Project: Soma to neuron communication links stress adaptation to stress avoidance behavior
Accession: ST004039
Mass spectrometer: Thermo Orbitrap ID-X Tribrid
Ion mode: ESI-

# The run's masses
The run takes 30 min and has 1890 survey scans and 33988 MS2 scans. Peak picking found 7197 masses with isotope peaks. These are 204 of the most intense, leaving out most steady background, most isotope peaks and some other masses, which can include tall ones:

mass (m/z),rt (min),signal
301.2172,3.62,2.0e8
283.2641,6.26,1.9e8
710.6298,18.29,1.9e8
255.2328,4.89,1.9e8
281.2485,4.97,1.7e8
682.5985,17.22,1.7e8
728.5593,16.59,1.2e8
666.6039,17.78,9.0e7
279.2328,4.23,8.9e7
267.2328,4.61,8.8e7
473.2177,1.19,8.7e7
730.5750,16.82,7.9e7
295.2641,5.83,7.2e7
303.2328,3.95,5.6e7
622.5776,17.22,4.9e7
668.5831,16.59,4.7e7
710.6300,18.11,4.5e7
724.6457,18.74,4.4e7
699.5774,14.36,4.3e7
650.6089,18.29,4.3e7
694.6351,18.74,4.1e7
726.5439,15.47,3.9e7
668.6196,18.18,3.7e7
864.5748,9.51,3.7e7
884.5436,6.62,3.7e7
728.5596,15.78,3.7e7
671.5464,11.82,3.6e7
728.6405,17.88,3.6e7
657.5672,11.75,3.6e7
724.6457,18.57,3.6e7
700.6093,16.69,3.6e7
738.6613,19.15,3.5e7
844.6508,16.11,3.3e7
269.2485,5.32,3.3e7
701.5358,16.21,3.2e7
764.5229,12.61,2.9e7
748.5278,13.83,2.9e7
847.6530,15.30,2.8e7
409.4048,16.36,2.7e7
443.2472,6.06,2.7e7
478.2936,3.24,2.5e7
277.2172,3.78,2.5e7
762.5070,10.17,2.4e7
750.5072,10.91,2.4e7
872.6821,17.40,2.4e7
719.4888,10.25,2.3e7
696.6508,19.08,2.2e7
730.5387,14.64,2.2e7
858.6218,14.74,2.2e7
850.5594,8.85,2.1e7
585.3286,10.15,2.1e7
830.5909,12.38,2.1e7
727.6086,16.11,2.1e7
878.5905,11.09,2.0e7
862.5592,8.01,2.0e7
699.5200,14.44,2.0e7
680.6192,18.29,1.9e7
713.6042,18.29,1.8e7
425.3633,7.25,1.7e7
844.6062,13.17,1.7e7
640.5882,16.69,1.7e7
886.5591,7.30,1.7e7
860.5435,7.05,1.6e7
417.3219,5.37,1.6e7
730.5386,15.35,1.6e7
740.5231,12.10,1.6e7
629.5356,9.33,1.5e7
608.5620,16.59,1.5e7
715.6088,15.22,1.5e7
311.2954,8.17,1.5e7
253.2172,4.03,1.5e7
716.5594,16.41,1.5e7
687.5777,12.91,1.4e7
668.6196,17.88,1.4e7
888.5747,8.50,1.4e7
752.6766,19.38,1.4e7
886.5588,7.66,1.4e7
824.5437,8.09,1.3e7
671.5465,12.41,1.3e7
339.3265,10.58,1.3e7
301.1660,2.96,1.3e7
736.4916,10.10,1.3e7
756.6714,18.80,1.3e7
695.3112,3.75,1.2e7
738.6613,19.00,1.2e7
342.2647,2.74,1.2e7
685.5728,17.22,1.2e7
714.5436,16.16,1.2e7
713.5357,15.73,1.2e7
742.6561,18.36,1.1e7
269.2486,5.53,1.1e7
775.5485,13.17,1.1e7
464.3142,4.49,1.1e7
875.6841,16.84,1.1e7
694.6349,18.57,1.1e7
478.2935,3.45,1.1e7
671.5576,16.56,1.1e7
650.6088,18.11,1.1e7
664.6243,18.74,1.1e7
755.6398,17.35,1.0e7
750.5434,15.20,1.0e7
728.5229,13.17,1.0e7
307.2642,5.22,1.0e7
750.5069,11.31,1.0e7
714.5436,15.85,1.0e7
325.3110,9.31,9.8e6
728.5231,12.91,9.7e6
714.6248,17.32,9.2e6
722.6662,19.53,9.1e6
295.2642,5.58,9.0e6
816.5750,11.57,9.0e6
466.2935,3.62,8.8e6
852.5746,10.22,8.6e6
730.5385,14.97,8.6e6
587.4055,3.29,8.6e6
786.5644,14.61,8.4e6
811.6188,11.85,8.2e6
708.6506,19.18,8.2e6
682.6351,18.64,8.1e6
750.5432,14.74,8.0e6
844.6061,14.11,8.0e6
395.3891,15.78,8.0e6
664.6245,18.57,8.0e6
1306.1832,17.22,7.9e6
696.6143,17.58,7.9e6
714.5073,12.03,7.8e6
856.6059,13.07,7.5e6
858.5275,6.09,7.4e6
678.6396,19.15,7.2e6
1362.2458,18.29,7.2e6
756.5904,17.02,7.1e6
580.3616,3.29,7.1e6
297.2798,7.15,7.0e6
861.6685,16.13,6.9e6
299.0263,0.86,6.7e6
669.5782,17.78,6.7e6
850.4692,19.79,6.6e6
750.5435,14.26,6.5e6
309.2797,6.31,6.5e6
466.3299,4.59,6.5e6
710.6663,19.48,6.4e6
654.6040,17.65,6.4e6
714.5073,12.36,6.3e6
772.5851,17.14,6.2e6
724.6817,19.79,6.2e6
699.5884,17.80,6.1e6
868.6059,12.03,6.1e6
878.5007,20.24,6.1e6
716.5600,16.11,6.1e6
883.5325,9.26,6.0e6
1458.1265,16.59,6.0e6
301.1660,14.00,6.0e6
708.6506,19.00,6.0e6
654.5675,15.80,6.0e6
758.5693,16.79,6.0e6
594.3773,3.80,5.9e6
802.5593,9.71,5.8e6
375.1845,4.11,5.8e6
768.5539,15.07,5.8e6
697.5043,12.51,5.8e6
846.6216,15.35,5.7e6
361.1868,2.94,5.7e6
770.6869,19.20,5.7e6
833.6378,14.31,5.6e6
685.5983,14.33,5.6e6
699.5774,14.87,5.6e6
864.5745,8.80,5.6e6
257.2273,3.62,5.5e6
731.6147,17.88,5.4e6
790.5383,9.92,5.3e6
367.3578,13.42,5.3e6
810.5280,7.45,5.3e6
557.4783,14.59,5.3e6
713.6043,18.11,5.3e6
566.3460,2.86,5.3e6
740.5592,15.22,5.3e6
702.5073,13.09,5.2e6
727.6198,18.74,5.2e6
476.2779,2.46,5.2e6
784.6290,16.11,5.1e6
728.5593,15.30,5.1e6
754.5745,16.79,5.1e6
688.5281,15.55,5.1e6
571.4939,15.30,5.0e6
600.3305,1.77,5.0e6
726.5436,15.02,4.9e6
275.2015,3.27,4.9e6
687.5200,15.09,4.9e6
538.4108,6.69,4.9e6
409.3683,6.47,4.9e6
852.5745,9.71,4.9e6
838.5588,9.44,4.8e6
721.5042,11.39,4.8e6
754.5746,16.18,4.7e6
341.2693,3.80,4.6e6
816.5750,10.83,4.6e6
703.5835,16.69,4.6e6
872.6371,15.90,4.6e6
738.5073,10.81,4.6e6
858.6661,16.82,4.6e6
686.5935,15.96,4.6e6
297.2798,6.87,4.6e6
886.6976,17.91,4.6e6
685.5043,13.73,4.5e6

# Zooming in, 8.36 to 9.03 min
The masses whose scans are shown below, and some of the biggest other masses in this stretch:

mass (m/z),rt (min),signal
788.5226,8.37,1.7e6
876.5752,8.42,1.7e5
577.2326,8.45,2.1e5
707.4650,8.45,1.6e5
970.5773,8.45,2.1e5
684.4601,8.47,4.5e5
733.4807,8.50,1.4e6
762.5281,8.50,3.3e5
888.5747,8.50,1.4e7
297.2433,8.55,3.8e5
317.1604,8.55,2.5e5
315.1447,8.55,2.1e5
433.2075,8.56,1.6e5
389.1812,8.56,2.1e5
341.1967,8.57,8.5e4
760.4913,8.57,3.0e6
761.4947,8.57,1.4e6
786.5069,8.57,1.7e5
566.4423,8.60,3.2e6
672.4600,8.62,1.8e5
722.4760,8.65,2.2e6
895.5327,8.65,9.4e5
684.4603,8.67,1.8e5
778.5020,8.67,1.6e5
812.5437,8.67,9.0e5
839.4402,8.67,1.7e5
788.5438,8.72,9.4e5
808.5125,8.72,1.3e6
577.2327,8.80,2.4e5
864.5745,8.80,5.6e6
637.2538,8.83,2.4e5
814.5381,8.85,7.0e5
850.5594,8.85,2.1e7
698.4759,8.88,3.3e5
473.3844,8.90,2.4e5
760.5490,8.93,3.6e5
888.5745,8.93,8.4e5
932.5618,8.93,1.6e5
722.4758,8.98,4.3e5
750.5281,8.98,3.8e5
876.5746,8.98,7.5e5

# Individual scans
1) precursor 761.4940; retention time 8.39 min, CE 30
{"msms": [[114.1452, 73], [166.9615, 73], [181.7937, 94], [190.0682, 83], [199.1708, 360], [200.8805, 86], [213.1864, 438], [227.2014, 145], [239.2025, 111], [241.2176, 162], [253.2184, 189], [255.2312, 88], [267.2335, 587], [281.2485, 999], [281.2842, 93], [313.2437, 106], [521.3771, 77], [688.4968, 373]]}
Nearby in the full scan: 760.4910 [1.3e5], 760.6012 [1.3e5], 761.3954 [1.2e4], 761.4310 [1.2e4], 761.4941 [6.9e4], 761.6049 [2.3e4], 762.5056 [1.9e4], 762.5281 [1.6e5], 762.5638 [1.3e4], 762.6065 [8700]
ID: Probably PE 38:7, C43H72NO8P, as [M-H]-. What was isolated is the M+1 isotope of that ion.

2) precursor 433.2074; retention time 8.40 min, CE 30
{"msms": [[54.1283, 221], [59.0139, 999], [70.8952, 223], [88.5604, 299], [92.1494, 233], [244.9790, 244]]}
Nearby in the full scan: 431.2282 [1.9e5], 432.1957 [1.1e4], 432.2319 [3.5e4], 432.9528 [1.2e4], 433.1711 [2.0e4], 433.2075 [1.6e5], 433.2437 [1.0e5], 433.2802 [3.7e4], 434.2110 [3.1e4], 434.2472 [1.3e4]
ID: Tentative composition C20H33O10-. This scan alone may not settle the call. Some main peaks are unassigned, so the spectrum may be mixed. The spectrum may be mixed.

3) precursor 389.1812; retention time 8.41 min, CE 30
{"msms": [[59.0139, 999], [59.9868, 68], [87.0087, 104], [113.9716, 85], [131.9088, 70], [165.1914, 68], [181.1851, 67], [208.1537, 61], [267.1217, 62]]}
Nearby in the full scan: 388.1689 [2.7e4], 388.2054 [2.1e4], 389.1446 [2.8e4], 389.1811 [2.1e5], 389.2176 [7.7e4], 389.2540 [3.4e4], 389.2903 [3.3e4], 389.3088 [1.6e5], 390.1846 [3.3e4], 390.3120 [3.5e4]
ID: Tentative composition C18H29O9-. The spectrum may be mixed.
Fragment ions:
- 87.0087 C3H3O3-
- 59.0139 C2H3O2-

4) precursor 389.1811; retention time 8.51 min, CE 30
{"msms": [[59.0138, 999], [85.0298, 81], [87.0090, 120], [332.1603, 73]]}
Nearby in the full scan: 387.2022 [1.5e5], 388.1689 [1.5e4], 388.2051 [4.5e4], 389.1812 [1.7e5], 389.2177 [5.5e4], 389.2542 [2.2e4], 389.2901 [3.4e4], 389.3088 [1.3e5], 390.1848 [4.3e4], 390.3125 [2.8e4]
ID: Composition C18H29O9-; not identified further.
Fragment ions:
- 87.0090 C3H3O3-
- 85.0298 C4H5O2-
- 59.0138 C2H3O2-

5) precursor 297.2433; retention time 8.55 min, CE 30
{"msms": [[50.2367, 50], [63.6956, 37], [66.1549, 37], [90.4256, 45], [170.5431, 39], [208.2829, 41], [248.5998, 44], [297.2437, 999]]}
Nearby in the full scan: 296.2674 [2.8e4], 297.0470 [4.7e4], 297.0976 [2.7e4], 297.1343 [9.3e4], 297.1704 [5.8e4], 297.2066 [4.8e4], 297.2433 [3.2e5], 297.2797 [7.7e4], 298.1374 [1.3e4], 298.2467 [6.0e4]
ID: Tentative composition C18H33O3-. This scan alone may not settle the call. The spectrum may be mixed.

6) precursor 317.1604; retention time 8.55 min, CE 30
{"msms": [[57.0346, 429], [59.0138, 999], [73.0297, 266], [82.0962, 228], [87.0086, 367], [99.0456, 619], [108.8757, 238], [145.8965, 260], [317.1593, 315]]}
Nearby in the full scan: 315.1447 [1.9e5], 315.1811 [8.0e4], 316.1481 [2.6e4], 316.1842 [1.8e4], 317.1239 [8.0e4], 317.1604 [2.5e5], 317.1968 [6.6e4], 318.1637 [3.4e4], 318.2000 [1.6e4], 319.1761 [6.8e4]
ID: Composition C15H25O7-; not identified further.
Fragment ions:
- 317.1593 precursor
- 99.0456 C5H7O2-
- 87.0086 C3H3O3-
- 73.0297 C3H5O2-
- 59.0138 C2H3O2-
- 57.0346 C3H5O-

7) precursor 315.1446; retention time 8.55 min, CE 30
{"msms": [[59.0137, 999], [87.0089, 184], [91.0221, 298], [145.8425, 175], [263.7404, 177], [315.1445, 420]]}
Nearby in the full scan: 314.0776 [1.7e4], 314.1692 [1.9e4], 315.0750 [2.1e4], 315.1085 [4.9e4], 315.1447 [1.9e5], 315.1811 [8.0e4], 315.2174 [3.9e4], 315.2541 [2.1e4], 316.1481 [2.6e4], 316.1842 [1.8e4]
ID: Tentative composition C15H23O7-. The spectrum may be mixed.
Fragment ions:
- 315.1445 precursor
- 87.0089 C3H3O3-
- 59.0137 C2H3O2-

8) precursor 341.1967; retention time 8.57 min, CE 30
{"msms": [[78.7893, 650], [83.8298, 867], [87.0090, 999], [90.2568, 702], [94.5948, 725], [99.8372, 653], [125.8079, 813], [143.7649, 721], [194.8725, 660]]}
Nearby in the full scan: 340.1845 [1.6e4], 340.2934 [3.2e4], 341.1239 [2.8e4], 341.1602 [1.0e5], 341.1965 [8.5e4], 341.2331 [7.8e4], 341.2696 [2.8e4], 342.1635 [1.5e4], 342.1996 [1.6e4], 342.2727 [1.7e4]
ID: Composition C18H29O6-; not identified further. This scan alone may not settle the call. Some main peaks are unassigned, so the spectrum may be mixed. The spectrum may be mixed.

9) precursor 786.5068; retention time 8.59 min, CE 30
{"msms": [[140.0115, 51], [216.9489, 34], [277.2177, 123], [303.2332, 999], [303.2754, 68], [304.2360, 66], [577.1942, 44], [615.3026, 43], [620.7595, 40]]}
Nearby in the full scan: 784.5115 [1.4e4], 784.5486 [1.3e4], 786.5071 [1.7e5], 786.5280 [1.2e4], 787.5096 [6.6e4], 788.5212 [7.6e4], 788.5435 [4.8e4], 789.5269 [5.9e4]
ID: Fragments are those of a phosphatidylethanolamine. Mass fits PE 20:4_20:4, C45H74NO8P, as [M-H]-.
Fragment ions:
- 303.2332 C20H31O2-
- 277.2177 C18H29O2-
- 140.0115 C2H7NO4P-

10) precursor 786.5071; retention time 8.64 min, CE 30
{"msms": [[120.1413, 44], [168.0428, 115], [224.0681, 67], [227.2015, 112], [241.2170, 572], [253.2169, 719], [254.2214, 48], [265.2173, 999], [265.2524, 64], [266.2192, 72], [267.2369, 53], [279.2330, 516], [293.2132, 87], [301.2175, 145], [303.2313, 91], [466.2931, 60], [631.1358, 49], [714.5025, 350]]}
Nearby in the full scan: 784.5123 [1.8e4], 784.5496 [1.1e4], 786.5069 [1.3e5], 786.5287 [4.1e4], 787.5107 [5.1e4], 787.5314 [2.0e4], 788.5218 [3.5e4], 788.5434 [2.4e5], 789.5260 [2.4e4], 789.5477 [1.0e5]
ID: Tentatively the lipid PE 40:8 (C45H74NO8P, [M-H]-). This scan alone may not settle the call.
Fragment ions:
- 466.2931 C22H45NO7P-
- 301.2175 C20H29O2-
- 279.2330 C18H31O2-
- 265.2173 C17H29O2-
- 253.2169 C16H29O2-
- 241.2170 C15H29O2-
- 227.2015 C14H27O2-
- 168.0428 C4H11NO4P-

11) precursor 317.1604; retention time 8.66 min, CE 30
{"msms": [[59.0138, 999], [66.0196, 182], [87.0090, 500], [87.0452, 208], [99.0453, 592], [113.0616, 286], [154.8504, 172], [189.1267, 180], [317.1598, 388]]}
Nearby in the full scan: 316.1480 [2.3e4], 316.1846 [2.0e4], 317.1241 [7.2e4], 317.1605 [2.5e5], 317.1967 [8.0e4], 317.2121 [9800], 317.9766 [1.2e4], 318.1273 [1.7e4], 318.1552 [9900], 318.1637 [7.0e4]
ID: Composition C15H25O7-; not identified further.
Fragment ions:
- 317.1598 precursor
- 113.0616 C6H9O2-
- 99.0453 C5H7O2-
- 87.0452 C4H7O2-
- 87.0090 C3H3O3-
- 59.0138 C2H3O2-

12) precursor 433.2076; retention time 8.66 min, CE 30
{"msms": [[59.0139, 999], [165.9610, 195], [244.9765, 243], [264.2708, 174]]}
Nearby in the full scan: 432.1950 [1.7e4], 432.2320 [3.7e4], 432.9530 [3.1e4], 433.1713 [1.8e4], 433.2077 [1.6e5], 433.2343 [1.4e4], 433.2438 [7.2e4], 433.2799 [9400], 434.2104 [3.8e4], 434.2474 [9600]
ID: Composition C20H33O10-; not identified further. This scan alone may not settle the call.
Fragment ions:
- 59.0139 C2H3O2-

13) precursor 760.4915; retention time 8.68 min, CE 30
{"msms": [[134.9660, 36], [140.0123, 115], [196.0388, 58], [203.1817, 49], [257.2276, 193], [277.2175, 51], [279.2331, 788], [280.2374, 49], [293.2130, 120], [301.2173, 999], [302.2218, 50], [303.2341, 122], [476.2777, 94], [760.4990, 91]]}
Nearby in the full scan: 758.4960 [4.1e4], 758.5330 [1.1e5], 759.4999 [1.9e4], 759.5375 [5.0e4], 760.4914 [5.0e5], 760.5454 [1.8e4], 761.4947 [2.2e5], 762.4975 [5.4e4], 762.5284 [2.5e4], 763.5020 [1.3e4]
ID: The fragments point to phosphatidylethanolamine: PE 18:2_20:5, C43H72NO8P, [M-H]-.
Fragment ions:
- 760.4990 precursor
- 476.2777 C23H43NO7P-
- 301.2173 C20H29O2-
- 293.2130 C18H29O3-
- 279.2331 C18H31O2-
- 277.2175 C18H29O2-
- 257.2276 C19H29-
- 196.0388 C5H11NO5P-
- 140.0123 C2H7NO4P-

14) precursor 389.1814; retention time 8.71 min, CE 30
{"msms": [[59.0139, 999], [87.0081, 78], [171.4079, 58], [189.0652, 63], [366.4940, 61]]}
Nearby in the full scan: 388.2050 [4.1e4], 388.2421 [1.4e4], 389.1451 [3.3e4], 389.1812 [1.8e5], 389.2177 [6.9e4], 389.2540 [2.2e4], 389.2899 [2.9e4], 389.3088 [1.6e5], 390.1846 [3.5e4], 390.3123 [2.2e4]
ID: Composition C18H29O9-; not identified further. The spectrum may be mixed.
Fragment ions:
- 87.0081 C3H3O3-
- 59.0139 C2H3O2-

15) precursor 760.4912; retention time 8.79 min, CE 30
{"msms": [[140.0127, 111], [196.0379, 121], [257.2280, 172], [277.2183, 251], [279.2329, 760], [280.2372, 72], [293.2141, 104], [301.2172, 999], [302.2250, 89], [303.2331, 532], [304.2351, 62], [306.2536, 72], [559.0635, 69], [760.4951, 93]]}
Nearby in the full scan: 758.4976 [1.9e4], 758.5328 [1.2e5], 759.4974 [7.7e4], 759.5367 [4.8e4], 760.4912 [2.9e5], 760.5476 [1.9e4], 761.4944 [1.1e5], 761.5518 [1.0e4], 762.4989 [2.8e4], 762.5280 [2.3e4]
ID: The fragments point to phosphatidylethanolamine: PE 18:2_20:5, C43H72NO8P, [M-H]-.
Fragment ions:
- 760.4951 precursor
- 303.2331 C20H31O2-
- 301.2172 C20H29O2-
- 293.2141 C21H27N-•
- 279.2329 C18H31O2-
- 257.2280 C19H29-
- 196.0379 C5H11NO5P-
- 140.0127 C2H7NO4P-

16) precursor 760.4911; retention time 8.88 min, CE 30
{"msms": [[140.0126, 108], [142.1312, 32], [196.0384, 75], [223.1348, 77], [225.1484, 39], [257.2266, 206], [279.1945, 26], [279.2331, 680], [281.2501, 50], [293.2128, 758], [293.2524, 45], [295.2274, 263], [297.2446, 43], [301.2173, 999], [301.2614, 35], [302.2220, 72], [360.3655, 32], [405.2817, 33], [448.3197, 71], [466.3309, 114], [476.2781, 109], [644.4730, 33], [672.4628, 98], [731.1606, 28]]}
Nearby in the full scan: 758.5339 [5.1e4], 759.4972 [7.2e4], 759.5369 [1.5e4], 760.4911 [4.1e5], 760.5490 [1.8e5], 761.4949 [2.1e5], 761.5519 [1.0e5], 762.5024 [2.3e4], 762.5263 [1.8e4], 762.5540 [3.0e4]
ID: phosphatidylethanolamine; PE 18:2_20:5; C43H72NO8P; [M-H]-.
Fragment ions:
- 476.2781 C23H43NO7P-
- 466.3309 C23H49NO6P-
- 448.3197 C23H47NO5P-
- 301.2173 C20H29O2-
- 295.2274 C18H31O3-
- 293.2128 C18H29O3-
- 279.2331 C18H31O2-
- 257.2266 C19H29-
- 223.1348 C13H19O3-
- 196.0384 C5H11NO5P-
- 140.0126 C2H7NO4P-

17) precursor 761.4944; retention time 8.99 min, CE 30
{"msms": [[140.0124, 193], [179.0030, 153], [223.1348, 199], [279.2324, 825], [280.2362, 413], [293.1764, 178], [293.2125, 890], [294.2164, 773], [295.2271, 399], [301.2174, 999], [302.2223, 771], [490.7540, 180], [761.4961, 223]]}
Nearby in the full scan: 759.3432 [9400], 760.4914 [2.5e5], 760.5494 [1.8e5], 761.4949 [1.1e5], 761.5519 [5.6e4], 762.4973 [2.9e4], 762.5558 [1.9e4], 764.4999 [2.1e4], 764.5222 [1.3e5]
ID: Probably PE 38:7, C43H72NO8P, as [M-H]-. What was isolated is the M+1 isotope of that ion.

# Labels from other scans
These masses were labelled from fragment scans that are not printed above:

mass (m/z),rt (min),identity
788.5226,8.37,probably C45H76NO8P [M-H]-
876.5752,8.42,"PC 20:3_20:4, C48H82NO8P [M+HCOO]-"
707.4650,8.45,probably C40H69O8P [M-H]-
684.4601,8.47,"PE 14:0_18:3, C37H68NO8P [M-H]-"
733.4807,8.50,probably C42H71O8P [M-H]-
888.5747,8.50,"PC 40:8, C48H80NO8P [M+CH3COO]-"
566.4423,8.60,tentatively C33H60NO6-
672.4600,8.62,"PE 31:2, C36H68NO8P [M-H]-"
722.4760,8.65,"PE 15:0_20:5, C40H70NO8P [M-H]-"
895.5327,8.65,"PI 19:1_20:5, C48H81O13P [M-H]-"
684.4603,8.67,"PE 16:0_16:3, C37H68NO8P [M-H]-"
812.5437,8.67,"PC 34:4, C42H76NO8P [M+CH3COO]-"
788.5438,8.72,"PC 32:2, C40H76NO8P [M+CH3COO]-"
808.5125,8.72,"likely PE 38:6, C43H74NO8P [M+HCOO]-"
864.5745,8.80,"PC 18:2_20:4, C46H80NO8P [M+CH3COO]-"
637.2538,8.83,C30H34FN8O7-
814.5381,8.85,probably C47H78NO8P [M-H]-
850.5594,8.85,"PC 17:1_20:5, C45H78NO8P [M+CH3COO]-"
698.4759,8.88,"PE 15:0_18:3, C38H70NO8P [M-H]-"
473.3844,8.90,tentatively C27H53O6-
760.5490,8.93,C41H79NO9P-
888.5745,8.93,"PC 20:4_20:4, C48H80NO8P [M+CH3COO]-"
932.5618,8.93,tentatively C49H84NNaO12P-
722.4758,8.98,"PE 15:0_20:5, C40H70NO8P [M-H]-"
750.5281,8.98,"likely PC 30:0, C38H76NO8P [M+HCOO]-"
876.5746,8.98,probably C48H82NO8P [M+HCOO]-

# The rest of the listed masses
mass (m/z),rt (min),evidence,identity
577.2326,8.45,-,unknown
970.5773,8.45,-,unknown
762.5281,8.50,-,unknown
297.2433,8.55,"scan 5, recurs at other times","tentatively C18H33O3- (the spectrum may be mixed) (perhaps background, or a peak's tail)"
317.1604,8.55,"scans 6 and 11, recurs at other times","C15H25O7- (perhaps background, or a peak's tail)"
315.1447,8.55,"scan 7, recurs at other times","tentatively C15H23O7- (the spectrum may be mixed) (perhaps background, or a peak's tail)"
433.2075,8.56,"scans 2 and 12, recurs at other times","tentatively C20H33O10- (the spectrum may be mixed) (perhaps background, or a peak's tail)"
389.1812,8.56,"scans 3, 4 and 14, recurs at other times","tentatively C18H29O9- (the spectrum may be mixed) (perhaps background, or a peak's tail)"
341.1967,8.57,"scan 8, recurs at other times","probably C18H29O6- (the spectrum may be mixed) (perhaps background, or a peak's tail)"
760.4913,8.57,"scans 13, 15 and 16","PE 18:2_20:5, C43H72NO8P [M-H]-"
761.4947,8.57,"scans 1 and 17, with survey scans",probably an isotope peak of 760.4913
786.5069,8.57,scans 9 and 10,"PE 20:4_20:4, C45H74NO8P [M-H]-"
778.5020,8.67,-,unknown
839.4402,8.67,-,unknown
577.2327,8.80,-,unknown